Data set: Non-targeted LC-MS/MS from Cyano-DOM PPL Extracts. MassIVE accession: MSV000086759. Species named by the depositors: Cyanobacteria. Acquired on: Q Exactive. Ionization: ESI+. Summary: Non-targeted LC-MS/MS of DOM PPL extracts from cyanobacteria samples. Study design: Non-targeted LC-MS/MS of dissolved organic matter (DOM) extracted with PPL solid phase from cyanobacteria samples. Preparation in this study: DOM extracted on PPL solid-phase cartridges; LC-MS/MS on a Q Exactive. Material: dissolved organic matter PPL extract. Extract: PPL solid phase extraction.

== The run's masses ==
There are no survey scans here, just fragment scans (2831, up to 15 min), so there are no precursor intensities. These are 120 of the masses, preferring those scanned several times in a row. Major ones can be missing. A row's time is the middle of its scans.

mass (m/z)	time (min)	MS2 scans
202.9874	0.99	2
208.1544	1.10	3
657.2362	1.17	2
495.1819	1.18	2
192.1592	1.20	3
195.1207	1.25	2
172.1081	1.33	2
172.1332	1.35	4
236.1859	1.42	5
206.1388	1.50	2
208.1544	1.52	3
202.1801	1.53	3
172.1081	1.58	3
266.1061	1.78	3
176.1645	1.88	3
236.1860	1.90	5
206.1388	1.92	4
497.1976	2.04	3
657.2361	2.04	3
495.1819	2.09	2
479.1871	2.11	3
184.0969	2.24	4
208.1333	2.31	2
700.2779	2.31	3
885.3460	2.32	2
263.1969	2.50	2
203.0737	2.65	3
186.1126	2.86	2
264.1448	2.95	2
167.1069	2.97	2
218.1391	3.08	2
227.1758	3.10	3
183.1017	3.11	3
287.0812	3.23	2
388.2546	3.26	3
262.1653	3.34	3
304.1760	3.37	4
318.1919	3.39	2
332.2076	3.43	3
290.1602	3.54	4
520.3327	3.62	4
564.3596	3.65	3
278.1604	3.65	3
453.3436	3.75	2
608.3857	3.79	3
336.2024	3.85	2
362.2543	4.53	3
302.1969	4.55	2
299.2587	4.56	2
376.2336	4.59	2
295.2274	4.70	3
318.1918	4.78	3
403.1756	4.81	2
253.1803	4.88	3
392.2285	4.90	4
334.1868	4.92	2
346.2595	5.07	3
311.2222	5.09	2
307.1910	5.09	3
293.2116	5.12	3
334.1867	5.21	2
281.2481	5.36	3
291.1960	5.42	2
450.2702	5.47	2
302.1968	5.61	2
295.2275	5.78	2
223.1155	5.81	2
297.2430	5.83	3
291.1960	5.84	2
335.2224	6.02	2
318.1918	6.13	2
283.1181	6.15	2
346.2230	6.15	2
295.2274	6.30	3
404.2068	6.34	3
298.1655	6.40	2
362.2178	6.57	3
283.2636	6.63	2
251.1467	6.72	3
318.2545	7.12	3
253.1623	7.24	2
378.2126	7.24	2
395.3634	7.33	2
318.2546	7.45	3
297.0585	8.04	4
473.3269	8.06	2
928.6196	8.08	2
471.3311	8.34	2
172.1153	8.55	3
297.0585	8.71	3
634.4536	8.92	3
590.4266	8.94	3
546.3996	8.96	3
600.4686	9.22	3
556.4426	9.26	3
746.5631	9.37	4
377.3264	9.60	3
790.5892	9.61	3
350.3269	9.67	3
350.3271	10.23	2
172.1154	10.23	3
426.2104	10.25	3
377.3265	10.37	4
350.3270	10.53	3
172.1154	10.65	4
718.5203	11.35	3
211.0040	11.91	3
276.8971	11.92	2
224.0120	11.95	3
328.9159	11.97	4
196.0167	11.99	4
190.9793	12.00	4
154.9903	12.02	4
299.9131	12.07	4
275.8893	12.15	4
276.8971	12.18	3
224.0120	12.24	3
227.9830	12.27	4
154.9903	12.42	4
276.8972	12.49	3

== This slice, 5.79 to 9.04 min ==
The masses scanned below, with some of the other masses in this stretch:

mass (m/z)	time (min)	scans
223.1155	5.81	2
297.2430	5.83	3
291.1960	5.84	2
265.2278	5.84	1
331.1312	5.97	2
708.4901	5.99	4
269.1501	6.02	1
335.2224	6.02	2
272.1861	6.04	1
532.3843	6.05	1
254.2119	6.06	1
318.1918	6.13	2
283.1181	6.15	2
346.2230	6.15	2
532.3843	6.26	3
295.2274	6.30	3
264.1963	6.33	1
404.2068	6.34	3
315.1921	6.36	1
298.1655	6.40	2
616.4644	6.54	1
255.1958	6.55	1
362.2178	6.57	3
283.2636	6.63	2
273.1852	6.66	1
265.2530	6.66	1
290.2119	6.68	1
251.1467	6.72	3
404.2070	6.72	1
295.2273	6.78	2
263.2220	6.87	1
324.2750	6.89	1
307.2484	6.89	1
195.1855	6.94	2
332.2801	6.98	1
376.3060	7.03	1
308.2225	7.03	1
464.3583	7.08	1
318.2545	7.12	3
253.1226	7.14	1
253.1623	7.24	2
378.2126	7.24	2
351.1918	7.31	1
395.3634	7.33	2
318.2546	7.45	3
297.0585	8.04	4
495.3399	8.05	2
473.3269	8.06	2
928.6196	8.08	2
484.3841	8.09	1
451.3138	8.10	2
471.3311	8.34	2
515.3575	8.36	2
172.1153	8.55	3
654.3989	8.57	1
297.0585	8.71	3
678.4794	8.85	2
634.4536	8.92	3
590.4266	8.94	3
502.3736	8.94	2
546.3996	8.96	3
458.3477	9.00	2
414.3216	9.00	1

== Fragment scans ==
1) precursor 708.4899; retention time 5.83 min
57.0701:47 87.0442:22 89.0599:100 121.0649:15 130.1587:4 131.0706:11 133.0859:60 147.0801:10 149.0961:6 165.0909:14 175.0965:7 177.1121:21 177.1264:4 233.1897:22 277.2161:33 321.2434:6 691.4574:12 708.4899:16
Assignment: [M+NH4]+ of C36H66O12; best candidate, uncertain: Octoxynol-11, CC(C)(C)CC(C)(C)c1ccc(OCCOCCOCCOCCOCCOCCOCCOCCOCCOCCOCCO)cc1. Likely class: Benzene and substituted derivatives.
Peak formulas, by exact mass: 57.0701 C4H9+ | 87.0442 C4H7O2+ | 89.0599 C4H9O2+ | 121.0649 C8H9O+ | 131.0706 C6H11O3+ | 133.0859 C6H13O3+ | 147.0801 C10H11O+ | 149.0961 C10H13O+ | 165.0909 C10H13O2+ | 175.0965 C8H15O4+ | 177.1121 C8H17O4+ | 233.1897 C16H25O+ | 277.2161 C18H29O2+ | 321.2434 C20H33O3+ | 708.4899 C36H70NO12+ (precursor)
Ranked candidates for C36H66O12 [M+NH4]+: Octoxynol-11, CC(C)(C)CC(C)(C)c1ccc(OCCOCCOCCOCCOCCOCCOCCOCCOCCOCCOCCO)cc1, p=0.65 | CCCCCCCCc1ccc(OCCOCCOCCOCCOCCOCCOCCOCCOCCOCCOCCO)cc1, p=0.03 | other, p=0.32

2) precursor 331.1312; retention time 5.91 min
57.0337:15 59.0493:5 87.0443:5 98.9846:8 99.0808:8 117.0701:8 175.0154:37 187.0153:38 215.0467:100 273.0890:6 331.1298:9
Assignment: Best ion formula, uncertain: C15H24O6P+.
Peak formulas, by exact mass: 57.0337 C3H5O+ | 59.0493 C3H7O+ | 87.0443 C4H7O2+ | 98.9846 H4O4P+ | 99.0808 C6H11O+ | 117.0701 C9H9+ | 175.0154 C6H8O4P+ | 187.0153 C7H8O4P+ | 215.0467 C9H12O4P+ | 273.0890 C12H18O5P+ (loss of C3H6O) | 331.1298 C15H24O6P+ (precursor)

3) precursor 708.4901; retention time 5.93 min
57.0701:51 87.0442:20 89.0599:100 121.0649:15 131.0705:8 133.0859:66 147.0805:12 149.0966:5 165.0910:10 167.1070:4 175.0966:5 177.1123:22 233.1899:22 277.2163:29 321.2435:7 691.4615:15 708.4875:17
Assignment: [M+NH4]+ of C36H66O12; best candidate, uncertain: Octoxynol-11, CC(C)(C)CC(C)(C)c1ccc(OCCOCCOCCOCCOCCOCCOCCOCCOCCOCCOCCO)cc1. Likely class: Benzene and substituted derivatives.
Peak formulas, by exact mass: 57.0701 C4H9+ | 87.0442 C4H7O2+ | 89.0599 C4H9O2+ | 121.0649 C8H9O+ | 131.0705 C6H11O3+ | 133.0859 C6H13O3+ | 147.0805 C10H11O+ | 149.0966 C10H13O+ | 165.0910 C10H13O2+ | 167.1070 C10H15O2+ | 175.0966 C8H15O4+ | 177.1123 C8H17O4+ | 233.1899 C16H25O+ | 277.2163 C18H29O2+ | 321.2435 C20H33O3+ | 691.4615 C36H67O12+ (loss of NH3) | 708.4875 C36H70NO12+ (precursor)
Ranked candidates for C36H66O12 [M+NH4]+: Octoxynol-11, CC(C)(C)CC(C)(C)c1ccc(OCCOCCOCCOCCOCCOCCOCCOCCOCCOCCOCCO)cc1, p=0.65 | CCCCCCCCc1ccc(OCCOCCOCCOCCOCCOCCOCCOCCOCCOCCOCCO)cc1, p=0.03 | other, p=0.32

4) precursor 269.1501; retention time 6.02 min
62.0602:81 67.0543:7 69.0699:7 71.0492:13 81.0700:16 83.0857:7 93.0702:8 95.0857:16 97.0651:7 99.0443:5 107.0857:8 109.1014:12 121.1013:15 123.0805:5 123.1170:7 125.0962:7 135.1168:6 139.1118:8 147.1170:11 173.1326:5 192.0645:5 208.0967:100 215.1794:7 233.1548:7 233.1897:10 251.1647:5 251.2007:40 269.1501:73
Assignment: Low-mass fragments fit 173.1326 C13H17+, 147.1170 C11H15+, 135.1168 C10H15+, 123.1170 C9H15+, 121.1013 C9H13+, 109.1014 C8H13+, 107.0857 C8H11+, 99.0443 C5H7O2+, 97.0651 C6H9O+, 95.0857 C7H11+, 93.0702 C7H9+, 83.0857 C6H11+, 81.0700 C6H9+, 71.0492 C4H7O+, 69.0699 C5H9+, 67.0543 C5H7+, 62.0602 C2H8NO+.

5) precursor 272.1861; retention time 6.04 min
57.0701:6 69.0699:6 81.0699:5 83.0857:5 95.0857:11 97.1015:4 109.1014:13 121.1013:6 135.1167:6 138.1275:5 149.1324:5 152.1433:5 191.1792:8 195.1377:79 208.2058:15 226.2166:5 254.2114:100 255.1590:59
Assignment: Likely formula C14H22O4 ([M+NH4]+, ion C14H26NO4+).
Peak formulas, by exact mass: 57.0701 C4H9+ | 69.0699 C5H9+ | 81.0699 C6H9+ | 83.0857 C6H11+ | 95.0857 C7H11+ | 97.1015 C7H13+ | 109.1014 C8H13+ | 121.1013 C9H13+ | 135.1167 C10H15+ | 149.1324 C11H17+ | 152.1433 C10H18N+ | 195.1377 C12H19O2+ (loss of C2H7NO2) | 255.1590 C14H23O4+ (loss of NH3)

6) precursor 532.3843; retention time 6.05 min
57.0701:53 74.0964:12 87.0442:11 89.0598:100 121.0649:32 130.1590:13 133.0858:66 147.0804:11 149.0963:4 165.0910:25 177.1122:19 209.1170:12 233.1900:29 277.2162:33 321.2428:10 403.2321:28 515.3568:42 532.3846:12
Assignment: [M+NH4]+ of C28H50O8; best candidate, uncertain: CC(C)(C)CC(C)(C)c1ccc(OCCOCCOCCOCCOCCOCCOCCO)cc1.
Peak formulas, by exact mass: 57.0701 C4H9+ | 87.0442 C4H7O2+ | 121.0649 C8H9O+ | 147.0804 C10H11O+ | 149.0963 C10H13O+ | 165.0910 C10H13O2+ | 209.1170 C12H17O3+ | 233.1900 C16H25O+ | 277.2162 C18H29O2+ | 403.2321 C20H35O8+ | 515.3568 C28H51O8+ (loss of NH3) | 532.3846 C28H54NO8+ (precursor)
Ranked candidates for C28H50O8 [M+NH4]+: CC(C)(C)CC(C)(C)c1ccc(OCCOCCOCCOCCOCCOCCOCCO)cc1, p=0.66 | other, p=0.34

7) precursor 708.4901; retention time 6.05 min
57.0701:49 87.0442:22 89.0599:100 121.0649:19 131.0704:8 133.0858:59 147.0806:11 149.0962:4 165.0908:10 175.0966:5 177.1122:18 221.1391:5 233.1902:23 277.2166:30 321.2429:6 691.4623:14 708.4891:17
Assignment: [M+NH4]+ of C36H66O12; best candidate, uncertain: Octoxynol-11, CC(C)(C)CC(C)(C)c1ccc(OCCOCCOCCOCCOCCOCCOCCOCCOCCOCCOCCO)cc1. Likely class: Benzene and substituted derivatives.
Peak formulas, by exact mass: 57.0701 C4H9+ | 87.0442 C4H7O2+ | 89.0599 C4H9O2+ | 121.0649 C8H9O+ | 131.0704 C6H11O3+ | 133.0858 C6H13O3+ | 147.0806 C10H11O+ | 149.0962 C10H13O+ | 165.0908 C10H13O2+ | 175.0966 C8H15O4+ | 177.1122 C8H17O4+ | 221.1391 C10H21O5+ | 233.1902 C16H25O+ | 277.2166 C18H29O2+ | 321.2429 C20H33O3+ | 691.4623 C36H67O12+ (loss of NH3) | 708.4891 C36H70NO12+ (precursor)
Ranked candidates for C36H66O12 [M+NH4]+: Octoxynol-11, CC(C)(C)CC(C)(C)c1ccc(OCCOCCOCCOCCOCCOCCOCCOCCOCCOCCOCCO)cc1, p=0.65 | CCCCCCCCc1ccc(OCCOCCOCCOCCOCCOCCOCCOCCOCCOCCOCCO)cc1, p=0.03 | other, p=0.32

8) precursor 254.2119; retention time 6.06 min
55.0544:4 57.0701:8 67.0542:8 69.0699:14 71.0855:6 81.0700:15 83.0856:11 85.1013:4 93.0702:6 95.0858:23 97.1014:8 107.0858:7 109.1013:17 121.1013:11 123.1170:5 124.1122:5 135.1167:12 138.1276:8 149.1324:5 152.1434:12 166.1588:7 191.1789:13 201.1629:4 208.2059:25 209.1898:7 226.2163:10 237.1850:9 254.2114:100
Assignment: The ion is C15H28NO2+. This ion alone may not settle the call.
Peak formulas, by exact mass: 55.0544 C4H7+ | 57.0701 C4H9+ | 67.0542 C5H7+ | 69.0699 C5H9+ | 71.0855 C5H11+ | 81.0700 C6H9+ | 83.0856 C6H11+ | 85.1013 C6H13+ | 93.0702 C7H9+ | 95.0858 C7H11+ | 97.1014 C7H13+ | 107.0858 C8H11+ | 109.1013 C8H13+ | 121.1013 C9H13+ | 123.1170 C9H15+ | 124.1122 C8H14N+ | 135.1167 C10H15+ | 138.1276 C9H16N+ | 149.1324 C11H17+ | 152.1434 C10H18N+ | 166.1588 C11H20N+ (loss of C4H8O2) | 191.1789 C14H23+ (loss of CH5NO2) | 201.1629 C15H21+ (loss of 2 H2O + NH3) | 208.2059 C14H26N+ (loss of CH2O2) | 209.1898 C14H25O+ (loss of CH3NO) | 226.2163 C14H28NO+ (loss of CO) | 237.1850 C15H25O2+ (loss of NH3) | 254.2114 C15H28NO2+ (precursor)

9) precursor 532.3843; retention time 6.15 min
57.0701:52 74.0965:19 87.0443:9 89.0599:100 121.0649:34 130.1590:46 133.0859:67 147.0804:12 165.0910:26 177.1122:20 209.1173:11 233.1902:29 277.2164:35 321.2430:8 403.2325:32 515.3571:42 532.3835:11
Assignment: Best ion formula, uncertain: C28H54NO8+.
Peak formulas, by exact mass: 57.0701 C4H9+ | 87.0443 C4H7O2+ | 121.0649 C8H9O+ | 147.0804 C10H11O+ | 165.0910 C10H13O2+ | 209.1173 C12H17O3+ | 233.1902 C16H25O+ | 277.2164 C18H29O2+ | 403.2325 C20H35O8+ | 515.3571 C28H51O8+ (loss of NH3) | 532.3835 C28H54NO8+ (precursor)

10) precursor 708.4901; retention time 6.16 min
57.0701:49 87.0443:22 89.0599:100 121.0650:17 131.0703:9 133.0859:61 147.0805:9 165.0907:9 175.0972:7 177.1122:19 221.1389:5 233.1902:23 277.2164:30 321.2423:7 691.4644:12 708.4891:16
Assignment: [M+NH4]+ of C36H66O12; best candidate, uncertain: Octoxynol-11, CC(C)(C)CC(C)(C)c1ccc(OCCOCCOCCOCCOCCOCCOCCOCCOCCOCCOCCO)cc1. Likely class: Benzene and substituted derivatives.
Peak formulas, by exact mass: 57.0701 C4H9+ | 87.0443 C4H7O2+ | 89.0599 C4H9O2+ | 121.0650 C8H9O+ | 131.0703 C6H11O3+ | 133.0859 C6H13O3+ | 147.0805 C10H11O+ | 165.0907 C10H13O2+ | 175.0972 C8H15O4+ | 177.1122 C8H17O4+ | 221.1389 C10H21O5+ | 233.1902 C16H25O+ | 277.2164 C18H29O2+ | 321.2423 C20H33O3+ | 691.4644 C36H67O12+ (loss of NH3) | 708.4891 C36H70NO12+ (precursor)
Ranked candidates for C36H66O12 [M+NH4]+: Octoxynol-11, CC(C)(C)CC(C)(C)c1ccc(OCCOCCOCCOCCOCCOCCOCCOCCOCCOCCOCCO)cc1, p=0.65 | CCCCCCCCc1ccc(OCCOCCOCCOCCOCCOCCOCCOCCOCCOCCOCCO)cc1, p=0.03 | other, p=0.32

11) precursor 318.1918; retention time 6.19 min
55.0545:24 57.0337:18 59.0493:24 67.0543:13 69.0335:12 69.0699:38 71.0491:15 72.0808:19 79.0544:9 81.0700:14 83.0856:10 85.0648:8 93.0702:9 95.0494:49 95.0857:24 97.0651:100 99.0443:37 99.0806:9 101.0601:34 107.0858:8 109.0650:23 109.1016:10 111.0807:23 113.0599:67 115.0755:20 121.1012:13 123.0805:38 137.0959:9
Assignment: Likely formula C15H24O6 ([M+NH4]+, ion C15H28NO6+).
Peak formulas, by exact mass: 55.0545 C4H7+ | 57.0337 C3H5O+ | 59.0493 C3H7O+ | 67.0543 C5H7+ | 69.0335 C4H5O+ | 69.0699 C5H9+ | 71.0491 C4H7O+ | 79.0544 C6H7+ | 81.0700 C6H9+ | 83.0856 C6H11+ | 85.0648 C5H9O+ | 93.0702 C7H9+ | 95.0494 C6H7O+ | 95.0857 C7H11+ | 97.0651 C6H9O+ | 99.0443 C5H7O2+ | 99.0806 C6H11O+ | 101.0601 C5H9O2+ | 107.0858 C8H11+ | 109.0650 C7H9O+ | 109.1016 C8H13+ | 111.0807 C7H11O+ | 113.0599 C6H9O2+ | 115.0755 C6H11O2+ | 121.1012 C9H13+ | 123.0805 C8H11O+ | 137.0959 C9H13O+

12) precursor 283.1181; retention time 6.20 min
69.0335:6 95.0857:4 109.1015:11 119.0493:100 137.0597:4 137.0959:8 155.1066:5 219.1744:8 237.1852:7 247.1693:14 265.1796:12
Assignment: Likely formula C14H18O6 ([M+H]+, ion C14H19O6+). Likely class: Benzene and substituted derivatives.
Peak formulas, by exact mass: 69.0335 C4H5O+ | 95.0857 C7H11+ | 109.1015 C8H13+ | 119.0493 C8H7O+ | 137.0597 C8H9O2+ | 137.0959 C9H13O+ | 155.1066 C9H15O2+

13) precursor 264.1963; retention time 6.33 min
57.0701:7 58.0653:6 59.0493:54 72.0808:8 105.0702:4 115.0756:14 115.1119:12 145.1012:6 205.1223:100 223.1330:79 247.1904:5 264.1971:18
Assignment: The ion is C16H26NO2+.
Peak formulas, by exact mass: 57.0701 C4H9+ | 58.0653 C3H8N+ | 59.0493 C3H7O+ | 72.0808 C4H10N+ | 105.0702 C8H9+ | 115.0756 C6H11O2+ | 115.1119 C7H15O+ | 145.1012 C11H13+ | 205.1223 C13H17O2+ (loss of C3H9N) | 264.1971 C16H26NO2+ (precursor)

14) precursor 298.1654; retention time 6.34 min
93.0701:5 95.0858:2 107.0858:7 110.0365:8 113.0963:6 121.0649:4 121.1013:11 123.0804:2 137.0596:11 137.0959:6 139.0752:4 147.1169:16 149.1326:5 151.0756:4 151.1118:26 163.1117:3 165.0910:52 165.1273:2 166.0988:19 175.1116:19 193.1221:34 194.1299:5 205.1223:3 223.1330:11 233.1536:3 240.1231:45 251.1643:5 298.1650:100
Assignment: The ion is C15H24NO5+.
Peak formulas, by exact mass: 93.0701 C7H9+ | 95.0858 C7H11+ | 107.0858 C8H11+ | 110.0365 C6H6O2+• | 113.0963 C7H13O+ | 121.0649 C8H9O+ | 121.1013 C9H13+ | 123.0804 C8H11O+ | 137.0596 C8H9O2+ | 137.0959 C9H13O+ | 139.0752 C8H11O2+ | 147.1169 C11H15+ | 149.1326 C11H17+ | 151.0756 C9H11O2+ | 151.1118 C10H15O+ | 163.1117 C11H15O+ | 165.0910 C10H13O2+ | 165.1273 C11H17O+ | 166.0988 C10H14O2+• | 175.1116 C12H15O+ | 193.1221 C12H17O2+ | 194.1299 C12H18O2+• | 205.1223 C13H17O2+ (loss of C2H7NO3) | 223.1330 C13H19O3+ (loss of C2H5NO2) | 240.1231 C12H18NO4+ (loss of C3H6O) | 298.1650 C15H24NO5+ (precursor)

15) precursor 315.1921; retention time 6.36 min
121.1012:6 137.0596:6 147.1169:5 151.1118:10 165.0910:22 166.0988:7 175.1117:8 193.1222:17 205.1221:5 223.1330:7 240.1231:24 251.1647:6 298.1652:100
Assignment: Likely formula C15H23NO5 ([M+NH4]+, ion C15H27N2O5+).
Peak formulas, by exact mass: 121.1012 C9H13+ | 137.0596 C8H9O2+ | 147.1169 C11H15+ | 151.1118 C10H15O+ | 165.0910 C10H13O2+ | 175.1117 C12H15O+ | 193.1222 C12H17O2+ | 205.1221 C13H17O2+ | 223.1330 C13H19O3+ (loss of C2H8N2O2) | 240.1231 C12H18NO4+ (loss of C3H9NO) | 298.1652 C15H24NO5+ (loss of NH3)

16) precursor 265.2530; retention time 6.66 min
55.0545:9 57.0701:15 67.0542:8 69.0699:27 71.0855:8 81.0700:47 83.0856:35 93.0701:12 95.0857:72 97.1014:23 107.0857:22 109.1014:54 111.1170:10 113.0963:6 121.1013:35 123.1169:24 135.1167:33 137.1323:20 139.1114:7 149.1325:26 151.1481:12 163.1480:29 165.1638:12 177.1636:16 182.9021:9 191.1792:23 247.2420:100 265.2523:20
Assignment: FA 18:1, C18H34O2, [M+H-H2O]+ (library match). Compound class: fatty acid.
Peak formulas, by exact mass: 55.0545 C4H7+ | 57.0701 C4H9+ | 67.0542 C5H7+ | 69.0699 C5H9+ | 71.0855 C5H11+ | 81.0700 C6H9+ | 83.0856 C6H11+ | 93.0701 C7H9+ | 95.0857 C7H11+ | 97.1014 C7H13+ | 107.0857 C8H11+ | 109.1014 C8H13+ | 111.1170 C8H15+ | 121.1013 C9H13+ | 123.1169 C9H15+ | 135.1167 C10H15+ | 137.1323 C10H17+ | 139.1114 C9H15O+ | 149.1325 C11H17+ | 151.1481 C11H19+ | 163.1480 C12H19+ | 165.1638 C12H21+ | 177.1636 C13H21+ (loss of C5H12O) | 191.1792 C14H23+ (loss of C4H10O) | 247.2420 C18H31+ (loss of H2O) | 265.2523 C18H33O+ (precursor)

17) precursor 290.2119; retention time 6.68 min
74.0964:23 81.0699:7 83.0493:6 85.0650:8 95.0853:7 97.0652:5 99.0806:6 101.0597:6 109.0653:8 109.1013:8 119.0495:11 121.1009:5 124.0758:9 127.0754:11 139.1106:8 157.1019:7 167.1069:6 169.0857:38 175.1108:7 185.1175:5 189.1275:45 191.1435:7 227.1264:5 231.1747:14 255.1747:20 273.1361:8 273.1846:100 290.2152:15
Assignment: The ion is C18H28NO2+.
Peak formulas, by exact mass: 81.0699 C6H9+ | 83.0493 C5H7O+ | 85.0650 C5H9O+ | 95.0853 C7H11+ | 97.0652 C6H9O+ | 99.0806 C6H11O+ | 101.0597 C5H9O2+ | 109.0653 C7H9O+ | 109.1013 C8H13+ | 119.0495 C8H7O+ | 121.1009 C9H13+ | 127.0754 C7H11O2+ | 157.1019 C12H13+ | 167.1069 C10H15O2+ | 175.1108 C12H15O+ | 189.1275 C13H17O+ | 191.1435 C13H19O+ (loss of C5H9NO) | 231.1747 C16H23O+ (loss of C2H5NO) | 255.1747 C18H23O+ (loss of H2O + NH3) | 273.1846 C18H25O2+ (loss of NH3)

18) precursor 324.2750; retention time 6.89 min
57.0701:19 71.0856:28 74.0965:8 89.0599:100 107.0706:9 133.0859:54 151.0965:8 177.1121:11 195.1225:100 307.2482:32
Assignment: [M+NH4]+ of C16H34O5, probably CCCCCCCCOCCOCCOCCOCCO. Likely class: Organooxygen compounds.
Peak formulas, by exact mass: 57.0701 C4H9+ (*CCCC) | 71.0856 C5H11+ (*CCCCC) | 89.0599 C4H9O2+ (*CCOCCO) | 107.0706 C4H11O3+ (*OCCOCCO) | 133.0859 C6H13O3+ (*CCOCCOCCO) | 151.0965 C6H15O4+ (*OCCOCCOCCO) | 177.1121 C8H17O4+ (*CCOCCOCCOCCO) | 195.1225 C8H19O5+ (*OCCOCCOCCOCCO) | 307.2482 C16H35O5+ (loss of NH3)
Ranked candidates for C16H34O5 [M+NH4]+: CCCCCCCCOCCOCCOCCOCCO, p=0.71 | other, p=0.29

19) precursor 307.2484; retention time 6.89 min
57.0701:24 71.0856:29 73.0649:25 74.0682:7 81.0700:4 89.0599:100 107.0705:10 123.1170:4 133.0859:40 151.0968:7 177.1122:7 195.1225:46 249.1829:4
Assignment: Comes out with scan 18, and the two masses fit one molecule, C16H34O5, as [M+NH4]+ there and [M+H]+ here. The ion is then C16H35O5+.
Peak formulas, by exact mass: 57.0701 C4H9+ | 71.0856 C5H11+ | 73.0649 C4H9O+ | 81.0700 C6H9+ | 89.0599 C4H9O2+ | 107.0705 C4H11O3+ | 123.1170 C9H15+ | 133.0859 C6H13O3+ | 151.0968 C6H15O4+ | 177.1122 C8H17O4+ | 195.1225 C8H19O5+
Ranked candidates for C16H34O5 [M+H]+: CCCCCCCCOCCOCCOCCOCCO, p=0.42 | other, p=0.58

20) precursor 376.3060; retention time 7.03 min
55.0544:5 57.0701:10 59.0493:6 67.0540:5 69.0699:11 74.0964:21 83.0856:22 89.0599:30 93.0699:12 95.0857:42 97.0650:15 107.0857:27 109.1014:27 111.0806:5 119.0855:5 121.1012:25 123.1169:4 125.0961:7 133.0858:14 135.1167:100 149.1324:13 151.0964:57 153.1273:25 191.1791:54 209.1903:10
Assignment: The ion is C20H42NO5+.
Peak formulas, by exact mass: 55.0544 C4H7+ | 57.0701 C4H9+ | 59.0493 C3H7O+ | 67.0540 C5H7+ | 69.0699 C5H9+ | 83.0856 C6H11+ | 93.0699 C7H9+ | 95.0857 C7H11+ | 97.0650 C6H9O+ | 107.0857 C8H11+ | 109.1014 C8H13+ | 111.0806 C7H11O+ | 119.0855 C9H11+ | 121.1012 C9H13+ | 123.1169 C9H15+ | 125.0961 C8H13O+ | 135.1167 C10H15+ | 149.1324 C11H17+ | 151.0964 C6H15O4+ | 153.1273 C10H17O+ | 191.1791 C14H23+

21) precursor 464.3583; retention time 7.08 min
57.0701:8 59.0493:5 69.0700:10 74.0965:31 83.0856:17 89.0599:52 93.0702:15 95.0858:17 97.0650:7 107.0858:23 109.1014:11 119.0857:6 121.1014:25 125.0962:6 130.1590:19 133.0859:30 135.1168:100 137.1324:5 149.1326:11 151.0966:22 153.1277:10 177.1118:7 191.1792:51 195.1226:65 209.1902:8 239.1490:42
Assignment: The ion is C24H50NO7+.
Peak formulas, by exact mass: 57.0701 C4H9+ | 59.0493 C3H7O+ | 69.0700 C5H9+ | 83.0856 C6H11+ | 93.0702 C7H9+ | 95.0858 C7H11+ | 97.0650 C6H9O+ | 107.0858 C8H11+ | 109.1014 C8H13+ | 119.0857 C9H11+ | 121.1014 C9H13+ | 125.0962 C8H13O+ | 135.1168 C10H15+ | 137.1324 C10H17+ | 149.1326 C11H17+ | 151.0966 C6H15O4+ | 153.1277 C10H17O+ | 191.1792 C14H23+ | 195.1226 C8H19O5+ | 209.1902 C14H25O+ | 239.1490 C10H23O6+

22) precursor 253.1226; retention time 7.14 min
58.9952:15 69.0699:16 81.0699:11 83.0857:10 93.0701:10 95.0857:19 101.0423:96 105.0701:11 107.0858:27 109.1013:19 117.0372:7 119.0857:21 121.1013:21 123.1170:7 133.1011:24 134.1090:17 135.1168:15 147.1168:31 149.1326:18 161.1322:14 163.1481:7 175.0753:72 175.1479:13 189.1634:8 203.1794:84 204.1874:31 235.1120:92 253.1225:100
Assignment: Likely formula C17H16O2 ([M+H]+, ion C17H17O2+).

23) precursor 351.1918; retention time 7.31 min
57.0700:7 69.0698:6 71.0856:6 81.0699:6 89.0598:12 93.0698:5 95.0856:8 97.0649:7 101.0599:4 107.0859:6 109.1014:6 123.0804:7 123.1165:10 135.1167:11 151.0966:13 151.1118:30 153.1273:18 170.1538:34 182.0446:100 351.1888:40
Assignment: Likely formula C18H26N2O5 ([M+H]+, ion C18H27N2O5+).
Peak formulas, by exact mass: 57.0700 C4H9+ | 69.0698 C5H9+ | 71.0856 C5H11+ | 81.0699 C6H9+ | 93.0698 C7H9+ | 95.0856 C7H11+ | 97.0649 C6H9O+ | 101.0599 C5H9O2+ | 107.0859 C8H11+ | 109.1014 C8H13+ | 123.0804 C8H11O+ | 123.1165 C9H15+ | 135.1167 C10H15+ | 151.0966 C6H15O4+ | 151.1118 C10H15O+ | 153.1273 C10H17O+ | 170.1538 C10H20NO+ | 182.0446 C8H8NO4+ | 351.1888 C18H27N2O5+ (precursor)
Ranked candidates for C18H26N2O5 [M+H]+: COc1cc(CNC(=O)CCCCC=CC(C)C)cc([N+](=O)[O-])c1O (in silico), p=0.10 | other, p=0.90

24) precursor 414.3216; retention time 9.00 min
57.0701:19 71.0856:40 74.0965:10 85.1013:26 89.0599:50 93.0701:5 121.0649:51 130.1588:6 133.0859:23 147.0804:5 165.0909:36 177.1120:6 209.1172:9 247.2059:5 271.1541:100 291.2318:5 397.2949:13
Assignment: The ion is C23H44NO5+.
Peak formulas, by exact mass: 57.0701 C4H9+ | 71.0856 C5H11+ | 85.1013 C6H13+ | 93.0701 C7H9+ | 121.0649 C8H9O+ | 147.0804 C10H11O+ | 165.0909 C10H13O2+ | 209.1172 C12H17O3+ | 271.1541 C14H23O5+ | 397.2949 C23H41O5+ (loss of NH3)

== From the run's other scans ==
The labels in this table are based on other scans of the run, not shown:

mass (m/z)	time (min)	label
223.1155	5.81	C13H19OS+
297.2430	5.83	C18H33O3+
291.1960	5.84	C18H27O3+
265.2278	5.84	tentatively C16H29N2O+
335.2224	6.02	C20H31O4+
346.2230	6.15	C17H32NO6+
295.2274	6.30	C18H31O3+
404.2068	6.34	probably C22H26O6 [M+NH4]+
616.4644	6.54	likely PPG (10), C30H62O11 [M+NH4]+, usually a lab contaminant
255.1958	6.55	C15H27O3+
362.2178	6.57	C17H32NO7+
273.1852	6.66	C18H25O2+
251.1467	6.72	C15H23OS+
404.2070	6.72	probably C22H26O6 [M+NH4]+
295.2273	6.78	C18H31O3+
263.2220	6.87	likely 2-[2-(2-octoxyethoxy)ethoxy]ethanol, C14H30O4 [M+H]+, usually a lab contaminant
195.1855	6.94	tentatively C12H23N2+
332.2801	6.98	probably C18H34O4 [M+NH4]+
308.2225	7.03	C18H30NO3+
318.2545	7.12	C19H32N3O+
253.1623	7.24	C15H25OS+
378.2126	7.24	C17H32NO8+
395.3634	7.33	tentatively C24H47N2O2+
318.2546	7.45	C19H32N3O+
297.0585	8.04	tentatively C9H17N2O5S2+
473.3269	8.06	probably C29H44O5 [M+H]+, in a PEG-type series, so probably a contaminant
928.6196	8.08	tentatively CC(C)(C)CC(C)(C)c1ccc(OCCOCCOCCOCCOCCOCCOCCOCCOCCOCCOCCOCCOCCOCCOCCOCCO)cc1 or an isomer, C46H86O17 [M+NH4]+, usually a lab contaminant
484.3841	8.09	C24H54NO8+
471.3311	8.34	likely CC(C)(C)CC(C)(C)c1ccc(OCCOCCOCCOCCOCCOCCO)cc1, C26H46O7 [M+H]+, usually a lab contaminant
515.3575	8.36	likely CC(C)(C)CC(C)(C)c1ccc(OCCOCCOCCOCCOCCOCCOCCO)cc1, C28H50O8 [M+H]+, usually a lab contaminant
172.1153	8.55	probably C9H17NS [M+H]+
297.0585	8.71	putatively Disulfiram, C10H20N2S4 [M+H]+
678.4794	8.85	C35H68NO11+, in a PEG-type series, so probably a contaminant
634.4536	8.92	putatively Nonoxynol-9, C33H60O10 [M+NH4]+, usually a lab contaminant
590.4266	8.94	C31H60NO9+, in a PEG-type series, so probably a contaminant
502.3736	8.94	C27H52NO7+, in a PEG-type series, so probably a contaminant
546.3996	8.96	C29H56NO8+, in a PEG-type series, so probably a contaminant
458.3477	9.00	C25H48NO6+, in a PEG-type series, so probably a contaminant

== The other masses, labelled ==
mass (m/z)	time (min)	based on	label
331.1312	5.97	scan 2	tentatively C15H24O6P+
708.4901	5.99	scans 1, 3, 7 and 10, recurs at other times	tentatively Octoxynol-11, C36H66O12 [M+NH4]+, usually a lab contaminant (perhaps background, or a peak's tail)
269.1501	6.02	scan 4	unknown
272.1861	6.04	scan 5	probably C14H22O4 [M+NH4]+
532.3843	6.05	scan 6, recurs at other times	tentatively CC(C)(C)CC(C)(C)c1ccc(OCCOCCOCCOCCOCCOCCOCCO)cc1, C28H50O8 [M+NH4]+, usually a lab contaminant (perhaps background, or a peak's tail)
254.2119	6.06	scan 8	probably C15H28NO2+
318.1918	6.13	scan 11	probably C15H24O6 [M+NH4]+
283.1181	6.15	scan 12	probably C14H18O6 [M+H]+
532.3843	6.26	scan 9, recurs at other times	tentatively C28H54NO8+ (perhaps background, or a peak's tail)
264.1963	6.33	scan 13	C16H26NO2+
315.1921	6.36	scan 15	probably C15H23NO5 [M+NH4]+
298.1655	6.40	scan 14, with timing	probably [M+H]+ of the molecule that gives 315.1921 (C15H23NO5)
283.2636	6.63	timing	probably [M+H]+ of the molecule that gives 265.2530 (putatively FA 18:1)
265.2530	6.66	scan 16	putatively FA 18:1, C18H34O2 [M+H-H2O]+
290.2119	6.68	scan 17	C18H28NO2+
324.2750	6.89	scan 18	likely CCCCCCCCOCCOCCOCCOCCO, C16H34O5 [M+NH4]+, usually a lab contaminant
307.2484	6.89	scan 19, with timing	probably [M+H]+ of the molecule that gives 324.2750 (likely CCCCCCCCOCCOCCOCCOCCO), usually a lab contaminant
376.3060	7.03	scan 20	C20H42NO5+
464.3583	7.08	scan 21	C24H50NO7+
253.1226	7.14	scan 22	probably C17H16O2 [M+H]+
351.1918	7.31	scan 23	probably C18H26N2O5 [M+H]+
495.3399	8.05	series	probably a PEG-type polymer or detergent, in a series with steps of C2H4O
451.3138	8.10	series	probably a PEG-type polymer or detergent, in a series with steps of C2H4O
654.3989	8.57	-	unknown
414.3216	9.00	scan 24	C23H44NO5+, in a PEG-type series, so probably a contaminant

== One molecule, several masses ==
- At 6.36 min, 2 masses probably come from one molecule, C15H23NO5: 315.1921 [M+NH4]+ and 298.1655 [M+H]+.
- At 6.66 min, 2 masses probably come from one molecule, putatively FA 18:1 (C18H34O2): 265.2530 [M+H-H2O]+ and 283.2636 [M+H]+.
- At 6.89 min, 2 masses probably come from one molecule, likely CCCCCCCCOCCOCCOCCOCCO (C16H34O5), usually a lab contaminant: 324.2750 [M+NH4]+ and 307.2484 [M+H]+.